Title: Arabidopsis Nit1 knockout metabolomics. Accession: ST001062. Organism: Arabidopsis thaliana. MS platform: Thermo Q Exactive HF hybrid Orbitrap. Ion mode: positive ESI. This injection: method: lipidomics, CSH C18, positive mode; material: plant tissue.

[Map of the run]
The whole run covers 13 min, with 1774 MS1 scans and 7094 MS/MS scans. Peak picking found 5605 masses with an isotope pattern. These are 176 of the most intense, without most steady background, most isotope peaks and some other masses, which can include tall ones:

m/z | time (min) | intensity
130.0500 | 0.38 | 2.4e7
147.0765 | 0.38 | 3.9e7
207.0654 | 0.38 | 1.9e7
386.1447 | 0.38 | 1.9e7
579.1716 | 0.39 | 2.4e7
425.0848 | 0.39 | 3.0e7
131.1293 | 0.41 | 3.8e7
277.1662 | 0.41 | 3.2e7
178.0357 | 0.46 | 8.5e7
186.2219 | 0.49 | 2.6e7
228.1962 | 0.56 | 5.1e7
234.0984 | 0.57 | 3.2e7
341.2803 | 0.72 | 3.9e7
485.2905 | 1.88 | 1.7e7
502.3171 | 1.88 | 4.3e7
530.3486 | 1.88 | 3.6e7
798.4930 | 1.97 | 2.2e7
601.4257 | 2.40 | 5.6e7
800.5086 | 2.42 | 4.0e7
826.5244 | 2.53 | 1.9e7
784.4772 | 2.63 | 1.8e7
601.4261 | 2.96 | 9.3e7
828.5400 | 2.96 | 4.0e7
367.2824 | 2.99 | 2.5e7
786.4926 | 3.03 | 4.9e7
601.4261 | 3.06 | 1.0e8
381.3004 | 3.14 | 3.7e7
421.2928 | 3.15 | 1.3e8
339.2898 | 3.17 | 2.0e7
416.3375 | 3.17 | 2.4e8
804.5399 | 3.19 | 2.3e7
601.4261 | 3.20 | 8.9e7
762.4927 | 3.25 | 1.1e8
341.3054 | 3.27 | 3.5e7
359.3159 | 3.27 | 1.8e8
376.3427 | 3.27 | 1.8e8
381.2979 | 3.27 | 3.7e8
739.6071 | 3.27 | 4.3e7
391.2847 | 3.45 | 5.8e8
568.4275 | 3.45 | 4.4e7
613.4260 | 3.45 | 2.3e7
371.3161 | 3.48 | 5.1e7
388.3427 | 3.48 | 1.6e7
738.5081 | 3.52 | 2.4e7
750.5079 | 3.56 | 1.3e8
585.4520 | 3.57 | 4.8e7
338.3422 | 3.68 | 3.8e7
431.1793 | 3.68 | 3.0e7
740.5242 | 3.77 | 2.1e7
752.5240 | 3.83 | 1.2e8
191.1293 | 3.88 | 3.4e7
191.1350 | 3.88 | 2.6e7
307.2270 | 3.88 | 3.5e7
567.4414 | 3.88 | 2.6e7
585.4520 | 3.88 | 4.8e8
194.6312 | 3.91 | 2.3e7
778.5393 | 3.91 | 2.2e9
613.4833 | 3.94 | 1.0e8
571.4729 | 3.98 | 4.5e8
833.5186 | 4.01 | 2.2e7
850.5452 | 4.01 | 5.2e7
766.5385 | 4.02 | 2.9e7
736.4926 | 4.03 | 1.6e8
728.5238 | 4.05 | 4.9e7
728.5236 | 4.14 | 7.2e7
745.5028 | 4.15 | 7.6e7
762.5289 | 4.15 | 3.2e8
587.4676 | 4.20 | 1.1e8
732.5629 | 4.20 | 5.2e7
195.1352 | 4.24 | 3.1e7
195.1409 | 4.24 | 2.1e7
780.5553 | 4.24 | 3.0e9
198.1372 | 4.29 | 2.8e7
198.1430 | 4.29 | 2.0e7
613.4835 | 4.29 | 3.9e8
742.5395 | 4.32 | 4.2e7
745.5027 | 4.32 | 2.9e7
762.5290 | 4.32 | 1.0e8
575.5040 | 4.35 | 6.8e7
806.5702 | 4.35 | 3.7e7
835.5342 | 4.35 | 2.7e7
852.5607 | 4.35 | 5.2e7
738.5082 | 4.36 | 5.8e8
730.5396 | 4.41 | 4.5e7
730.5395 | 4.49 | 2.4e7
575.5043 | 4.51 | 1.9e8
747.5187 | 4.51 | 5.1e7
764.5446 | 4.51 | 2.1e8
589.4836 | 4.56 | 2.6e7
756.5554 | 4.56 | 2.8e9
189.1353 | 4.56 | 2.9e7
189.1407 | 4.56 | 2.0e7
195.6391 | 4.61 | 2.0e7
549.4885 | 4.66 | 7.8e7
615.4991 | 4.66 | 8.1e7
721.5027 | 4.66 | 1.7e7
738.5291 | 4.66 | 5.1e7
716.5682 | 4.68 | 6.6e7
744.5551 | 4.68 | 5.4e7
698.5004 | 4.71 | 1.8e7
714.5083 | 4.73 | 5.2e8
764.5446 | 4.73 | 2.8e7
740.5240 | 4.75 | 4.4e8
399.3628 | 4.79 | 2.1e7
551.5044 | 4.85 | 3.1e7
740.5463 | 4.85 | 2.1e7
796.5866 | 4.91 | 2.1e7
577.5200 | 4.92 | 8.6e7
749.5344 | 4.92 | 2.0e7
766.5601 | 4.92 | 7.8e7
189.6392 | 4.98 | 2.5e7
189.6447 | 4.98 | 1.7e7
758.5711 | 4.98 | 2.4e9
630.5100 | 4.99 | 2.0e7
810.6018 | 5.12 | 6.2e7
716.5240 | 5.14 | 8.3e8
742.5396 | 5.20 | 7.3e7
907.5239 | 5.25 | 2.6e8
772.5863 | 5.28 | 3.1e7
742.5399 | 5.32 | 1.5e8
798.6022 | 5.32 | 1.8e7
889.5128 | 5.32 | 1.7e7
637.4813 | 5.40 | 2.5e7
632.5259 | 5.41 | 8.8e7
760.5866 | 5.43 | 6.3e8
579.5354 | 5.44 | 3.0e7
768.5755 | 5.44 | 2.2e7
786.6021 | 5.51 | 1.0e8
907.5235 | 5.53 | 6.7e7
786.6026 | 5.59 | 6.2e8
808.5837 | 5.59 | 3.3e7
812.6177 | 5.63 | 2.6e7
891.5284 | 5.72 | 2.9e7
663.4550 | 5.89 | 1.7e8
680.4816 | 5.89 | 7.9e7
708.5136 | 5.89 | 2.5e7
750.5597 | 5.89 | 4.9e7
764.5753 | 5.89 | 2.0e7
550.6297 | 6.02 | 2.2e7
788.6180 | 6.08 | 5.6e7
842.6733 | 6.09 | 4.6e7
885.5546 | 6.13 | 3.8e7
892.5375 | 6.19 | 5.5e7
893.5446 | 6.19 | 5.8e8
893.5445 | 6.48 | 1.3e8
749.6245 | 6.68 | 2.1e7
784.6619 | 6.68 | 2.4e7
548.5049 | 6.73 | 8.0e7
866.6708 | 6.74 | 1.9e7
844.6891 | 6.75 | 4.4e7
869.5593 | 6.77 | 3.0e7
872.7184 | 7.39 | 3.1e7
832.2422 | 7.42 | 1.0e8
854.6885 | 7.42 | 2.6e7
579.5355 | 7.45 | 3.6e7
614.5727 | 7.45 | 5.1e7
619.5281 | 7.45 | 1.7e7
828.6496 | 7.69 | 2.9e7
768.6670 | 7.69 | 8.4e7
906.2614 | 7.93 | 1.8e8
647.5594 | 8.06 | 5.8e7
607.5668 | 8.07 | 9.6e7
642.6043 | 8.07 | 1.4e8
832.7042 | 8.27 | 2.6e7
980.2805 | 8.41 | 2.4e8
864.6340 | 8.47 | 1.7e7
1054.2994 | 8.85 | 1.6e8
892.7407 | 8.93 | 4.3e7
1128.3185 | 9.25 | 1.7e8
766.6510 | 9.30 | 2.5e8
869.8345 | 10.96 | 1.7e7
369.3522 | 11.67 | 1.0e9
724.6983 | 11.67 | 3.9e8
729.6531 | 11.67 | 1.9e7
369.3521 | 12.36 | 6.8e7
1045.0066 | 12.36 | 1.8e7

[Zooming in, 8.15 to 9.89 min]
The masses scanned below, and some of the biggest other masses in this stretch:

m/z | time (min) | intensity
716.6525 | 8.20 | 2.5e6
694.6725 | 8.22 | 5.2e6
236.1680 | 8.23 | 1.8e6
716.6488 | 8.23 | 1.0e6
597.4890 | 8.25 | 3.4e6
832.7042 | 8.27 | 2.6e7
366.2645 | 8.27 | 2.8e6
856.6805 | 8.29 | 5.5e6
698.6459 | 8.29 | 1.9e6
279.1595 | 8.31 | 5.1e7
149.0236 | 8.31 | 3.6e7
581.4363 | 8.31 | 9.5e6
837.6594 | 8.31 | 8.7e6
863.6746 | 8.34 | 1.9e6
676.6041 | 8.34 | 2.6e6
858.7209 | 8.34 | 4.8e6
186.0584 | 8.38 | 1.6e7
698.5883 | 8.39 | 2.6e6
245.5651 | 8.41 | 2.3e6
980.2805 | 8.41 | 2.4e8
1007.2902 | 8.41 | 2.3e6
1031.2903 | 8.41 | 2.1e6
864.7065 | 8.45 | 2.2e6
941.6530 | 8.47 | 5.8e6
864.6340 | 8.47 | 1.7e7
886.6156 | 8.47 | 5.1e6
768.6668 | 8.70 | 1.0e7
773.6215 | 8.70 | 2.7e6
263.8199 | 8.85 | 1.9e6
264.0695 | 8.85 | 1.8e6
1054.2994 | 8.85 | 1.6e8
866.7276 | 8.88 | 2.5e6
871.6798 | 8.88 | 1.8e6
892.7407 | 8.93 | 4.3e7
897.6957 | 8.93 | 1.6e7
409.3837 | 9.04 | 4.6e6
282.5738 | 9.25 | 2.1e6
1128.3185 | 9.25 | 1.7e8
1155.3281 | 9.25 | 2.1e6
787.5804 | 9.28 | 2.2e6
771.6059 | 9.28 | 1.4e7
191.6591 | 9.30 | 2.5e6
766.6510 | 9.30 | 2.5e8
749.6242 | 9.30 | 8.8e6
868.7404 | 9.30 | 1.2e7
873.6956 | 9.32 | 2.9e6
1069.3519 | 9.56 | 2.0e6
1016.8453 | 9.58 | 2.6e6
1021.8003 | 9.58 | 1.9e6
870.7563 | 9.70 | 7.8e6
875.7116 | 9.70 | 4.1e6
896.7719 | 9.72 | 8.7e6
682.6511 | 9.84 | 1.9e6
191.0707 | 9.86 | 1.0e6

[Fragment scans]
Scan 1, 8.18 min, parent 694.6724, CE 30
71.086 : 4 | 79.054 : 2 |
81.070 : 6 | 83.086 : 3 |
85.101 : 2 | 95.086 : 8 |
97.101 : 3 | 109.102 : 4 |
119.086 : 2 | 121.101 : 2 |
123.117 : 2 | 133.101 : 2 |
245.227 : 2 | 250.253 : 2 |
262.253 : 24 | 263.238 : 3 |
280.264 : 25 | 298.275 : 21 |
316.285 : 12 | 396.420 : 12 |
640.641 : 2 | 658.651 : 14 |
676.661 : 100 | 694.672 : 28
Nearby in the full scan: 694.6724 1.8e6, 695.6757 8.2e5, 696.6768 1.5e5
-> Probably Cer 44:1;O3, C44H87NO4, as [M+H]+.
Assigned peaks: 694.672: precursor | 676.661: C44H86NO3+ (H2O lost) | 658.651: C44H84NO2+ (2 H2O lost) | 396.420: C26H54NO+ | 316.285: C18H38NO3+ | 298.275: C18H36NO2+ | 280.264: C18H34NO+ | 262.253: C18H32N+ | 95.086: C7H11+ | 81.070: C6H9+

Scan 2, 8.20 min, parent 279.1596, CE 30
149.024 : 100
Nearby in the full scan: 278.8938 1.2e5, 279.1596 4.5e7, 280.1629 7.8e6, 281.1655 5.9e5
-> Tentatively Dibutyl phthalate, CCCCOC(=O)c1ccccc1C(=O)OCCCC or a related isomer (C16H22O4, [M+H]+). Class: Benzene and substituted derivatives.
Assigned peaks: 149.024: C8H5O3+ (C8H18O lost)
Structure candidates for C16H22O4 [M+H]+, most likely first: Dibutyl phthalate, CCCCOC(=O)c1ccccc1C(=O)OCCCC (47%) | Diisobutyl phthalate, CC(C)COC(=O)c1ccccc1C(=O)OCC(C)C (5%) | Octyl hydrogen phthalate, CCCCCCCCOC(=O)c1ccccc1C(=O)O (4%) | other (44%)

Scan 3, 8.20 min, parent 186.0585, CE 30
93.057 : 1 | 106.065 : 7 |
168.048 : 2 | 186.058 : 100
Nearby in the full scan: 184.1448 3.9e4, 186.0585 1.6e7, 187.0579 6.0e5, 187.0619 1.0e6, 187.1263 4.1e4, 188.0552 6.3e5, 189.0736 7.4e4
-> Best ion formula, uncertain: C8H12NO2S+. The call may need more than this one scan.
Assigned peaks: 186.058: precursor | 168.048: C8H10NOS+ (H2O lost) | 106.065: C7H8N+ (CH4O2S lost) | 93.057: C6H7N+•

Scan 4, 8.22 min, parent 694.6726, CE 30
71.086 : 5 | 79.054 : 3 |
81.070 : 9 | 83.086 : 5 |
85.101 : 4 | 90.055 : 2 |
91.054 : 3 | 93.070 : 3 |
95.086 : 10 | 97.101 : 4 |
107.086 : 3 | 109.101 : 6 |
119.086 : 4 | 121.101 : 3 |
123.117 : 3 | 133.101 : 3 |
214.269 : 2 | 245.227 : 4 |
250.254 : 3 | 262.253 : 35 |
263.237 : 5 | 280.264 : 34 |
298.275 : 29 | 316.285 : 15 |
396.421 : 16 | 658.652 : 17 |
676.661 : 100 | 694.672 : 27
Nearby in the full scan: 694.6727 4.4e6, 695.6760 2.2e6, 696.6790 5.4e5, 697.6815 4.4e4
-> Probably Cer 44:1;O3, C44H87NO4, as [M+H]+.
Assigned peaks: 694.672: precursor | 676.661: C44H86NO3+ (H2O lost) | 658.652: C44H84NO2+ (2 H2O lost) | 396.421: C26H54NO+ | 316.285: C18H38NO3+ | 298.275: C18H36NO2+ | 280.264: C18H34NO+ | 263.237: C18H31O+ | 262.253: C18H32N+ | 109.101: C8H13+ | 97.101: C7H13+ | 95.086: C7H11+ | 83.086: C6H11+ | 81.070: C6H9+ | 71.086: C5H11+

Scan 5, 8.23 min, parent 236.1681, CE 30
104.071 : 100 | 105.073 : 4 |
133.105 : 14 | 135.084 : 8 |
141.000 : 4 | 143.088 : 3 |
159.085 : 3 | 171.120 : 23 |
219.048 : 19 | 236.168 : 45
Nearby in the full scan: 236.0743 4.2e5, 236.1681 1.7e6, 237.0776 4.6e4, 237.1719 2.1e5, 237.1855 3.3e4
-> Ranked ion formulas (unconfirmed): C11H26NO2S+ 0.80. Assuming C11H26NO2S+: assigned ions: 171.120 C10H19S+, 135.084 C6H15OS+, 133.105 C7H17S+, 104.071 C4H10NO2+. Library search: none.

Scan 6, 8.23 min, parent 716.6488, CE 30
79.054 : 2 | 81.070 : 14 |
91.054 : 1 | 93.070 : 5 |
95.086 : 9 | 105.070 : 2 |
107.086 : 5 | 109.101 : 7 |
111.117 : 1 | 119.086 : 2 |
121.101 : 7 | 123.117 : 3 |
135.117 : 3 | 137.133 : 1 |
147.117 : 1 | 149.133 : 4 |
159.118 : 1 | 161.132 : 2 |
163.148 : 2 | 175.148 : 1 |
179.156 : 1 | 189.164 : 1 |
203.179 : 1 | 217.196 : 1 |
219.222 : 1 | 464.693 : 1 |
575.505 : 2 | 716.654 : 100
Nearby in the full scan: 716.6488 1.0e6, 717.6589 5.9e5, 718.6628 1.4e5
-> Small ions: 163.148 C12H19+, 149.133 C11H17+, 147.117 C11H15+, 137.133 C10H17+, 135.117 C10H15+, 123.117 C9H15+, 121.101 C9H13+, 119.086 C9H11+, 109.101 C8H13+, 107.086 C8H11+, 105.070 C8H9+, 95.086 C7H11+, 93.070 C7H9+, 81.070 C6H9+, 79.054 C6H7+. No confident formula. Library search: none.

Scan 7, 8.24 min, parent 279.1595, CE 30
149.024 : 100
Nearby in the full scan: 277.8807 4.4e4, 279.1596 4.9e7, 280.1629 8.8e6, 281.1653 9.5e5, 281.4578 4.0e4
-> Tentatively Dibutyl phthalate, CCCCOC(=O)c1ccccc1C(=O)OCCCC or a related isomer (C16H22O4, [M+H]+). Class: Benzene and substituted derivatives.
Assigned peaks: 149.024: C8H5O3+ (C8H18O lost)
Structure candidates for C16H22O4 [M+H]+, most likely first: Dibutyl phthalate, CCCCOC(=O)c1ccccc1C(=O)OCCCC (47%) | Diisobutyl phthalate, CC(C)COC(=O)c1ccccc1C(=O)OCC(C)C (6%) | Octyl hydrogen phthalate, CCCCCCCCOC(=O)c1ccccc1C(=O)O (5%) | other (42%)

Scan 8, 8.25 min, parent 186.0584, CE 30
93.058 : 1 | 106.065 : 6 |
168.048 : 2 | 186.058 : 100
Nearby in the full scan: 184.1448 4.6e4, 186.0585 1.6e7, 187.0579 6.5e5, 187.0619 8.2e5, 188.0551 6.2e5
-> Best ion formula, uncertain: C8H12NO2S+. The call may need more than this one scan.
Assigned peaks: 186.058: precursor | 168.048: C8H10NOS+ (H2O lost) | 106.065: C7H8N+ (CH4O2S lost) | 93.058: C6H7N+•

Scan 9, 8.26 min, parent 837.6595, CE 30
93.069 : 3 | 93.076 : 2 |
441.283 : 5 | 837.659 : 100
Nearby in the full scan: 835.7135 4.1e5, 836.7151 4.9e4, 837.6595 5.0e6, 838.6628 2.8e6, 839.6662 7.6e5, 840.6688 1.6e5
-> [M+Na]+ of C51H90O7; probably Sitoindoside I, CCCCCCCCCCCCCCCC(=O)OCC1OC(OC2CCC3(C)C(=CCC4C3CCC3(C)C(C(C)CCC(CC)C(C)C)CCC43)C2)C(O)C(O)C1O or a near isomer.

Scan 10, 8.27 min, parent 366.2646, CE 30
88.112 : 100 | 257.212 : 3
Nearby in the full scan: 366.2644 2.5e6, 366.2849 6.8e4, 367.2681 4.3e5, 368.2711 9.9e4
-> Best ion formula, uncertain: C21H36NO4+.
Assigned peaks: 88.112: C5H14N+

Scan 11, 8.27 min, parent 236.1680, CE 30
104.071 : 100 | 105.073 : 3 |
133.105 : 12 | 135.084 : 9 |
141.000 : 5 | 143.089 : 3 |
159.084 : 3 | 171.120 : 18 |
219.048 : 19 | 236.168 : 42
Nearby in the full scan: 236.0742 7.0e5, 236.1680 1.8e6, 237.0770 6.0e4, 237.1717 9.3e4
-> Ranked ion formulas (unconfirmed): C11H26NO2S+ 0.83. If right, neutral C11H25NO2S, [M+H]+. Assuming C11H26NO2S+: fragment formulas: 171.120 C10H19S+, 135.084 C6H15OS+, 133.105 C7H17S+, 104.071 C4H10NO2+. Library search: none.

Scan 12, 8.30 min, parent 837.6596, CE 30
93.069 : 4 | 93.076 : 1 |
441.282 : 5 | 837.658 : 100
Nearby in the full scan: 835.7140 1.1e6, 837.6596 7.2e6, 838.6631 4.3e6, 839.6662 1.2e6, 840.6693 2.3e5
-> [M+Na]+ of C51H90O7; probably Sitoindoside I, CCCCCCCCCCCCCCCC(=O)OCC1OC(OC2CCC3(C)C(=CCC4C3CCC3(C)C(C(C)CCC(CC)C(C)C)CCC43)C2)C(O)C(O)C1O or a near isomer.

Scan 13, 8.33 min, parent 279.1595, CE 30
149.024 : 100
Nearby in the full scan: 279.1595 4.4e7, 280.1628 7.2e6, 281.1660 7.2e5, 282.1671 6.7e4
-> Tentatively Dibutyl phthalate, CCCCOC(=O)c1ccccc1C(=O)OCCCC or a related isomer (C16H22O4, [M+H]+). Class: Benzene and substituted derivatives.
Assigned peaks: 149.024: C8H5O3+ (C8H18O lost)
Structure candidates for C16H22O4 [M+H]+, most likely first: Dibutyl phthalate, CCCCOC(=O)c1ccccc1C(=O)OCCCC (47%) | Diisobutyl phthalate, CC(C)COC(=O)c1ccccc1C(=O)OCC(C)C (6%) | Octyl hydrogen phthalate, CCCCCCCCOC(=O)c1ccccc1C(=O)O (5%) | Butyl isobutyl phthalate, CCCCOC(=O)c1ccccc1C(=O)OCC(C)C (3%) | other (39%)

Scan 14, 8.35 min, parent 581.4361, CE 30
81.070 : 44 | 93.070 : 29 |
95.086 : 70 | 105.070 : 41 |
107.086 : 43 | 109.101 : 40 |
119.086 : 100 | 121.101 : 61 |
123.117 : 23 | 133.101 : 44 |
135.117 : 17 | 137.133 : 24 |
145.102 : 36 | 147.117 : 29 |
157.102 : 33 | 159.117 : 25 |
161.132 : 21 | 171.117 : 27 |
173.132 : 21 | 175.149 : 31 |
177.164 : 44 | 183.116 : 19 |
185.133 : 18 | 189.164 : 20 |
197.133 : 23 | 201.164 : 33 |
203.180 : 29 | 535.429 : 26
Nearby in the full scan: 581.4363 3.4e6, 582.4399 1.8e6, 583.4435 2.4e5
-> Best ion formula, uncertain: C41H57O2+.
Assigned peaks: 203.180: C15H23+ | 201.164: C15H21+ | 197.133: C15H17+ | 189.164: C14H21+ | 185.133: C14H17+ | 177.164: C13H21+ | 175.149: C13H19+ | 173.132: C13H17+ | 171.117: C13H15+ | 161.132: C12H17+ | 159.117: C12H15+ | 157.102: C12H13+ | 147.117: C11H15+ | 145.102: C11H13+ | 137.133: C10H17+ | 135.117: C10H15+ | 133.101: C10H13+ | 123.117: C9H15+ | 121.101: C9H13+ | 119.086: C9H11+ | 109.101: C8H13+ | 107.086: C8H11+ | 105.070: C8H9+ | 95.086: C7H11+ | 93.070: C7H9+ | 81.070: C6H9+

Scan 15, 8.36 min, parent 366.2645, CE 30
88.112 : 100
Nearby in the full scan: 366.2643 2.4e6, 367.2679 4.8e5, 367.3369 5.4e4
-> Best ion formula, uncertain: C21H36NO4+.
Assigned peaks: 88.112: C5H14N+

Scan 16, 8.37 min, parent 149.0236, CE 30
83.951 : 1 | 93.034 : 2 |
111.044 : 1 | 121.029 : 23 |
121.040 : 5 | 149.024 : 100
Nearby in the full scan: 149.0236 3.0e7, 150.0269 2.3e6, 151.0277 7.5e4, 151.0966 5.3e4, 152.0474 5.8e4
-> The ion is C8H5O3+.
Assigned peaks: 149.024: precursor | 121.029: C7H5O2+ (CO lost) | 93.034: C6H5O+ (C2O2 lost)

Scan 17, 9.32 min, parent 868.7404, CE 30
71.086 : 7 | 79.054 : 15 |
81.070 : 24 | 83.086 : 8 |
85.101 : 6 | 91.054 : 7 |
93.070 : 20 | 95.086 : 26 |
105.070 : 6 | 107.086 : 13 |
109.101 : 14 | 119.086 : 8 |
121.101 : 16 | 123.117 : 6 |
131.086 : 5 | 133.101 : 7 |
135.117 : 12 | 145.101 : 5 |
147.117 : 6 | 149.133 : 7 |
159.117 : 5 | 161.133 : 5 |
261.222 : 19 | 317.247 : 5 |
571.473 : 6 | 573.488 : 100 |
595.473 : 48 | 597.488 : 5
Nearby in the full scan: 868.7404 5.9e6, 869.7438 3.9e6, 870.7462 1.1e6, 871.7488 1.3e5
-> Level 3: TG 52:6 | C55H94O6 | [M+NH4]+.
Assigned peaks: 597.488: C39H65O4+ | 595.473: C39H63O4+ | 573.488: C37H65O4+ | 571.473: C37H63O4+ | 317.247: C21H33O2+ | 261.222: C18H29O+ | 161.133: C12H17+ | 159.117: C12H15+ | 149.133: C11H17+ | 147.117: C11H15+ | 145.101: C11H13+ | 135.117: C10H15+ | 133.101: C10H13+ | 131.086: C10H11+ | 123.117: C9H15+ | 121.101: C9H13+ | 119.086: C9H11+ | 109.101: C8H13+ | 107.086: C8H11+ | 105.070: C8H9+ | 95.086: C7H11+ | 93.070: C7H9+ | 91.054: C7H7+ | 85.101: C6H13+ | 83.086: C6H11+ | 81.070: C6H9+ | 79.054: C6H7+ | 71.086: C5H11+

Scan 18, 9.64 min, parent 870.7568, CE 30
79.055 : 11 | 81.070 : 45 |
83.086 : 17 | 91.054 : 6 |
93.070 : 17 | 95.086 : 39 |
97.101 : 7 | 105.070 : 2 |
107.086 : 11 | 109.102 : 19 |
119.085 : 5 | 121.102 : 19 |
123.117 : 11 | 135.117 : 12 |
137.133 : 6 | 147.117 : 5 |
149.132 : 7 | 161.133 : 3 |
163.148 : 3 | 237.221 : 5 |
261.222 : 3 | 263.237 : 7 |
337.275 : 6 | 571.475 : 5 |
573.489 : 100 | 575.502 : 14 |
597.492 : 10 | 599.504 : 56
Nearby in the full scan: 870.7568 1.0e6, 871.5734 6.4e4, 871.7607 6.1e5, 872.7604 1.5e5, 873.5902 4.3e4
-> [M+NH4]+ of TG 52:5, C55H96O6 (rule-based lipid annotation).
Assigned peaks: 599.504: C39H67O4+ | 573.489: C37H65O4+ | 337.275: C21H37O3+ | 263.237: C18H31O+ | 237.221: C16H29O+ | 149.132: C11H17+ | 147.117: C11H15+ | 137.133: C10H17+ | 135.117: C10H15+ | 123.117: C9H15+ | 121.102: C9H13+ | 119.085: C9H11+ | 109.102: C8H13+ | 107.086: C8H11+ | 97.101: C7H13+ | 95.086: C7H11+ | 93.070: C7H9+ | 91.054: C7H7+ | 83.086: C6H11+ | 81.070: C6H9+ | 79.055: C6H7+

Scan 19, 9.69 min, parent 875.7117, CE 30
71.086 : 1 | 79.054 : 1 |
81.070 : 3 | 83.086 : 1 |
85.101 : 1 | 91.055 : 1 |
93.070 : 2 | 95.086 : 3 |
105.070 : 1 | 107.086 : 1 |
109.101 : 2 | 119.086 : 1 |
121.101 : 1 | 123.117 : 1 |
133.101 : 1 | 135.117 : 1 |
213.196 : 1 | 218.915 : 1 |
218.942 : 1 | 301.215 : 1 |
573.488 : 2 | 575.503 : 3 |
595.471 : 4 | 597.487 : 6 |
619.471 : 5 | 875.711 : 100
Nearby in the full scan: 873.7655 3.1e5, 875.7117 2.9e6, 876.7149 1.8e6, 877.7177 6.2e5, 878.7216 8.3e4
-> Elutes with scan 18, and the two masses fit one molecule, C55H96O6, as [M+NH4]+ there and [M+Na]+ here. That would make the ion C55H96NaO6+.
Assigned peaks: 875.711: precursor | 619.471: C39H64NaO4+ | 595.471: C37H64NaO4+ | 573.488: C37H65O4+ | 135.117: C10H15+ | 133.101: C10H13+ | 123.117: C9H15+ | 121.101: C9H13+ | 119.086: C9H11+ | 109.101: C8H13+ | 107.086: C8H11+ | 105.070: C8H9+ | 95.086: C7H11+ | 93.070: C7H9+ | 91.055: C7H7+ | 85.101: C6H13+ | 83.086: C6H11+ | 81.070: C6H9+ | 79.054: C6H7+ | 71.086: C5H11+

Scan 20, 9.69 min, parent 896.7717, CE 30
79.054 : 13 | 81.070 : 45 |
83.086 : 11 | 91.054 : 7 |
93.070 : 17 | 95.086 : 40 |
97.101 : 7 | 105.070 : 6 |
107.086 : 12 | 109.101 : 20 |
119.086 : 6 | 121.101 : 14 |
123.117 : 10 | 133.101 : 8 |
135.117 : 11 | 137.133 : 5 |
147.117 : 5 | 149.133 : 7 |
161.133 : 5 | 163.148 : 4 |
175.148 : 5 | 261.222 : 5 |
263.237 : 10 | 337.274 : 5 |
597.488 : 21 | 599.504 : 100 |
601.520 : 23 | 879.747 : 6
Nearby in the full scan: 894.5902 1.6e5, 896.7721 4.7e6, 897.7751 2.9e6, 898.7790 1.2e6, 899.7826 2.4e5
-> Level 3: TG 54:6 | C57H98O6 | [M+NH4]+. Only the total of carbons and double bonds is known.
Assigned peaks: 879.747: C57H99O6+ (NH3 lost) | 601.520: C39H69O4+ | 599.504: C39H67O4+ | 597.488: C39H65O4+ | 337.274: C21H37O3+ | 263.237: C18H31O+ | 261.222: C18H29O+ | 175.148: C13H19+ | 161.133: C12H17+ | 149.133: C11H17+ | 147.117: C11H15+ | 137.133: C10H17+ | 135.117: C10H15+ | 133.101: C10H13+ | 123.117: C9H15+ | 121.101: C9H13+ | 119.086: C9H11+ | 109.101: C8H13+ | 107.086: C8H11+ | 105.070: C8H9+ | 97.101: C7H13+ | 95.086: C7H11+ | 93.070: C7H9+ | 91.054: C7H7+ | 83.086: C6H11+ | 81.070: C6H9+ | 79.054: C6H7+

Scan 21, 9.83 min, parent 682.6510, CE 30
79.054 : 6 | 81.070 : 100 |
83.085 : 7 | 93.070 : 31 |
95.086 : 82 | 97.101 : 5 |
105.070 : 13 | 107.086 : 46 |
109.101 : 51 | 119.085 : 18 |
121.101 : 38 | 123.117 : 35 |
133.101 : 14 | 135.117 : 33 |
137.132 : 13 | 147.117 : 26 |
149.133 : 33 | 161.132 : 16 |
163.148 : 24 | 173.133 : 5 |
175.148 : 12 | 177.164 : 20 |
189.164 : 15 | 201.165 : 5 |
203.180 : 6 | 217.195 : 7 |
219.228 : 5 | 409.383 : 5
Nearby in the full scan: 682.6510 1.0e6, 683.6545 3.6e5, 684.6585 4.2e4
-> C46H84NO2+; most likely C46H80O2 as [M+NH4]+. No structure assigned.
Assigned peaks: 409.383: C30H49+ | 217.195: C16H25+ | 203.180: C15H23+ | 201.165: C15H21+ | 189.164: C14H21+ | 177.164: C13H21+ | 175.148: C13H19+ | 173.133: C13H17+ | 163.148: C12H19+ | 161.132: C12H17+ | 149.133: C11H17+ | 147.117: C11H15+ | 137.132: C10H17+ | 135.117: C10H15+ | 133.101: C10H13+ | 123.117: C9H15+ | 121.101: C9H13+ | 119.085: C9H11+ | 109.101: C8H13+ | 107.086: C8H11+ | 105.070: C8H9+ | 97.101: C7H13+ | 95.086: C7H11+ | 93.070: C7H9+ | 83.085: C6H11+ | 81.070: C6H9+ | 79.054: C6H7+

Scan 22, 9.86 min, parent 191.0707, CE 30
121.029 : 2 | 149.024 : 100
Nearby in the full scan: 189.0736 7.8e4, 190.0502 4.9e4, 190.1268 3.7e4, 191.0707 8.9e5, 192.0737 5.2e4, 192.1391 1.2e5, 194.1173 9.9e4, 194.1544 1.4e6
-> The ion is C11H11O3+.
Assigned peaks: 149.024: C8H5O3+ (C3H6 lost)
Structure candidates for C11H12O4 [M+H-H2O]+, most likely first: 2-propoxycarbonylbenzoic acid, CCCOC(=O)c1ccccc1C(=O)O (40%) | other (60%)

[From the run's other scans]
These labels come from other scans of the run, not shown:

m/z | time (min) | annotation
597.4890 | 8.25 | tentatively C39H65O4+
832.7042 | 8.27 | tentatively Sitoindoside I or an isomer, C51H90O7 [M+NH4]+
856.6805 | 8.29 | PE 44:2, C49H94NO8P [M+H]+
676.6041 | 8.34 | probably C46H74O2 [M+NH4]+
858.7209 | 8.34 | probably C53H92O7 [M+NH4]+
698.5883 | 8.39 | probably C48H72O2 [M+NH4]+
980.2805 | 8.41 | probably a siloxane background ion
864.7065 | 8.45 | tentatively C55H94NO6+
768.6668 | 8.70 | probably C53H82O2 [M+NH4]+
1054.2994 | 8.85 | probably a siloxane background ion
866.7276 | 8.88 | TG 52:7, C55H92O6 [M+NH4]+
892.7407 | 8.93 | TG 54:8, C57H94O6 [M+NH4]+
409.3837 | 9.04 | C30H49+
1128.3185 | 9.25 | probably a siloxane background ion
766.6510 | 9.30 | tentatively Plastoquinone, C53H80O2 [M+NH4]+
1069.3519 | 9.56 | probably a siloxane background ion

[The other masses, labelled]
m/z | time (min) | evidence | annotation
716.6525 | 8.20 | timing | probably [M+Na]+ of the molecule that gives 694.6725 (likely Cer 44:1;O3)
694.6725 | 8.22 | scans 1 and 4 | likely Cer 44:1;O3, C44H87NO4 [M+H]+
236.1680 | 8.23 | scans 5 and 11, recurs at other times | not assigned (perhaps background, or a peak's tail)
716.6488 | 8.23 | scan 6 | not assigned
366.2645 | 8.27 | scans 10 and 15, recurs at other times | tentatively C21H36NO4+ (perhaps background, or a peak's tail)
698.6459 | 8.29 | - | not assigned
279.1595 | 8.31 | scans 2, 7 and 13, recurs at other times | tentatively Dibutyl phthalate or an isomer, C16H22O4 [M+H]+, usually a lab contaminant (perhaps background, or a peak's tail)
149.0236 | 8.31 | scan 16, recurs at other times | C8H5O3+ (perhaps background, or a peak's tail)
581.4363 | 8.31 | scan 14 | tentatively C41H57O2+
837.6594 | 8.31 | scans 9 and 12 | likely Sitoindoside I or an isomer, C51H90O7 [M+Na]+
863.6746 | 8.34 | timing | probably [M+Na]+ of the molecule that gives 858.7209 (C53H92O7)
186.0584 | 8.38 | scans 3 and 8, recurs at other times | tentatively C8H12NO2S+ (perhaps background, or a peak's tail)
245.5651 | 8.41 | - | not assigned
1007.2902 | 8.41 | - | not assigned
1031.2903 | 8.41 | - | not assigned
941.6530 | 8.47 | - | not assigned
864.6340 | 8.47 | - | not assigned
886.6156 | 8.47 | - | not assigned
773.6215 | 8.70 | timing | probably [M+Na]+ of the molecule that gives 768.6668 (C53H82O2)
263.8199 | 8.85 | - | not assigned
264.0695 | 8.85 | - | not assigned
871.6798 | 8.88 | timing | probably [M+Na]+ of the molecule that gives 866.7276 (TG 52:7)
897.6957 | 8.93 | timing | probably [M+Na]+ of the molecule that gives 892.7407 (TG 54:8)
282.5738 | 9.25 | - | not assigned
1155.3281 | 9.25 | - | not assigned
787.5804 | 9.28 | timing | probably [M+K]+ of the molecule that gives 766.6510 (tentatively Plastoquinone)
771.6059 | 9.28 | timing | probably [M+Na]+ of the molecule that gives 766.6510 (tentatively Plastoquinone)
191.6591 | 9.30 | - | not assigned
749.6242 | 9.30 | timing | probably [M+H]+ of the molecule that gives 766.6510 (tentatively Plastoquinone)
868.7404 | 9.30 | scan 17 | TG 52:6, C55H94O6 [M+NH4]+
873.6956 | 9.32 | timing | probably [M+Na]+ of the molecule that gives 868.7404 (TG 52:6)
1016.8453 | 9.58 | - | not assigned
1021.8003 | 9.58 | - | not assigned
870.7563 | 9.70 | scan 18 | TG 52:5, C55H96O6 [M+NH4]+
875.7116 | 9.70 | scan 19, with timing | probably [M+Na]+ of the molecule that gives 870.7563 (TG 52:5)
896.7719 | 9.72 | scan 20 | TG 54:6, C57H98O6 [M+NH4]+
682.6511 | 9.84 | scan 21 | probably C46H80O2 [M+NH4]+
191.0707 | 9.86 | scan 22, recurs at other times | C11H11O3+ (perhaps background, or a peak's tail)

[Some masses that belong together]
- At 8.22 min, 2 masses probably come from one molecule, likely Cer 44:1;O3 (C44H87NO4): 694.6725 [M+H]+ and 716.6525 [M+Na]+.
- At 8.34 min, 2 masses probably come from one molecule, C53H92O7: 858.7209 [M+NH4]+ and 863.6746 [M+Na]+.
- At 8.70 min, 2 masses probably come from one molecule, C53H82O2: 768.6668 [M+NH4]+ and 773.6215 [M+Na]+.
- At 8.88 min, 2 masses probably come from one molecule, TG 52:7 (C55H92O6): 866.7276 [M+NH4]+ and 871.6798 [M+Na]+.
- At 8.93 min, 2 masses probably come from one molecule, TG 54:8 (C57H94O6): 892.7407 [M+NH4]+ and 897.6957 [M+Na]+.
- At 9.30 min, 4 masses probably come from one molecule, tentatively Plastoquinone (C53H80O2): 766.6510 [M+NH4]+, 749.6242 [M+H]+, 771.6059 [M+Na]+ and 787.5804 [M+K]+.
- At 9.30 min, 2 masses probably come from one molecule, TG 52:6 (C55H94O6): 868.7404 [M+NH4]+ and 873.6956 [M+Na]+.
- At 9.70 min, 2 masses probably come from one molecule, TG 52:5 (C55H96O6): 870.7563 [M+NH4]+ and 875.7116 [M+Na]+.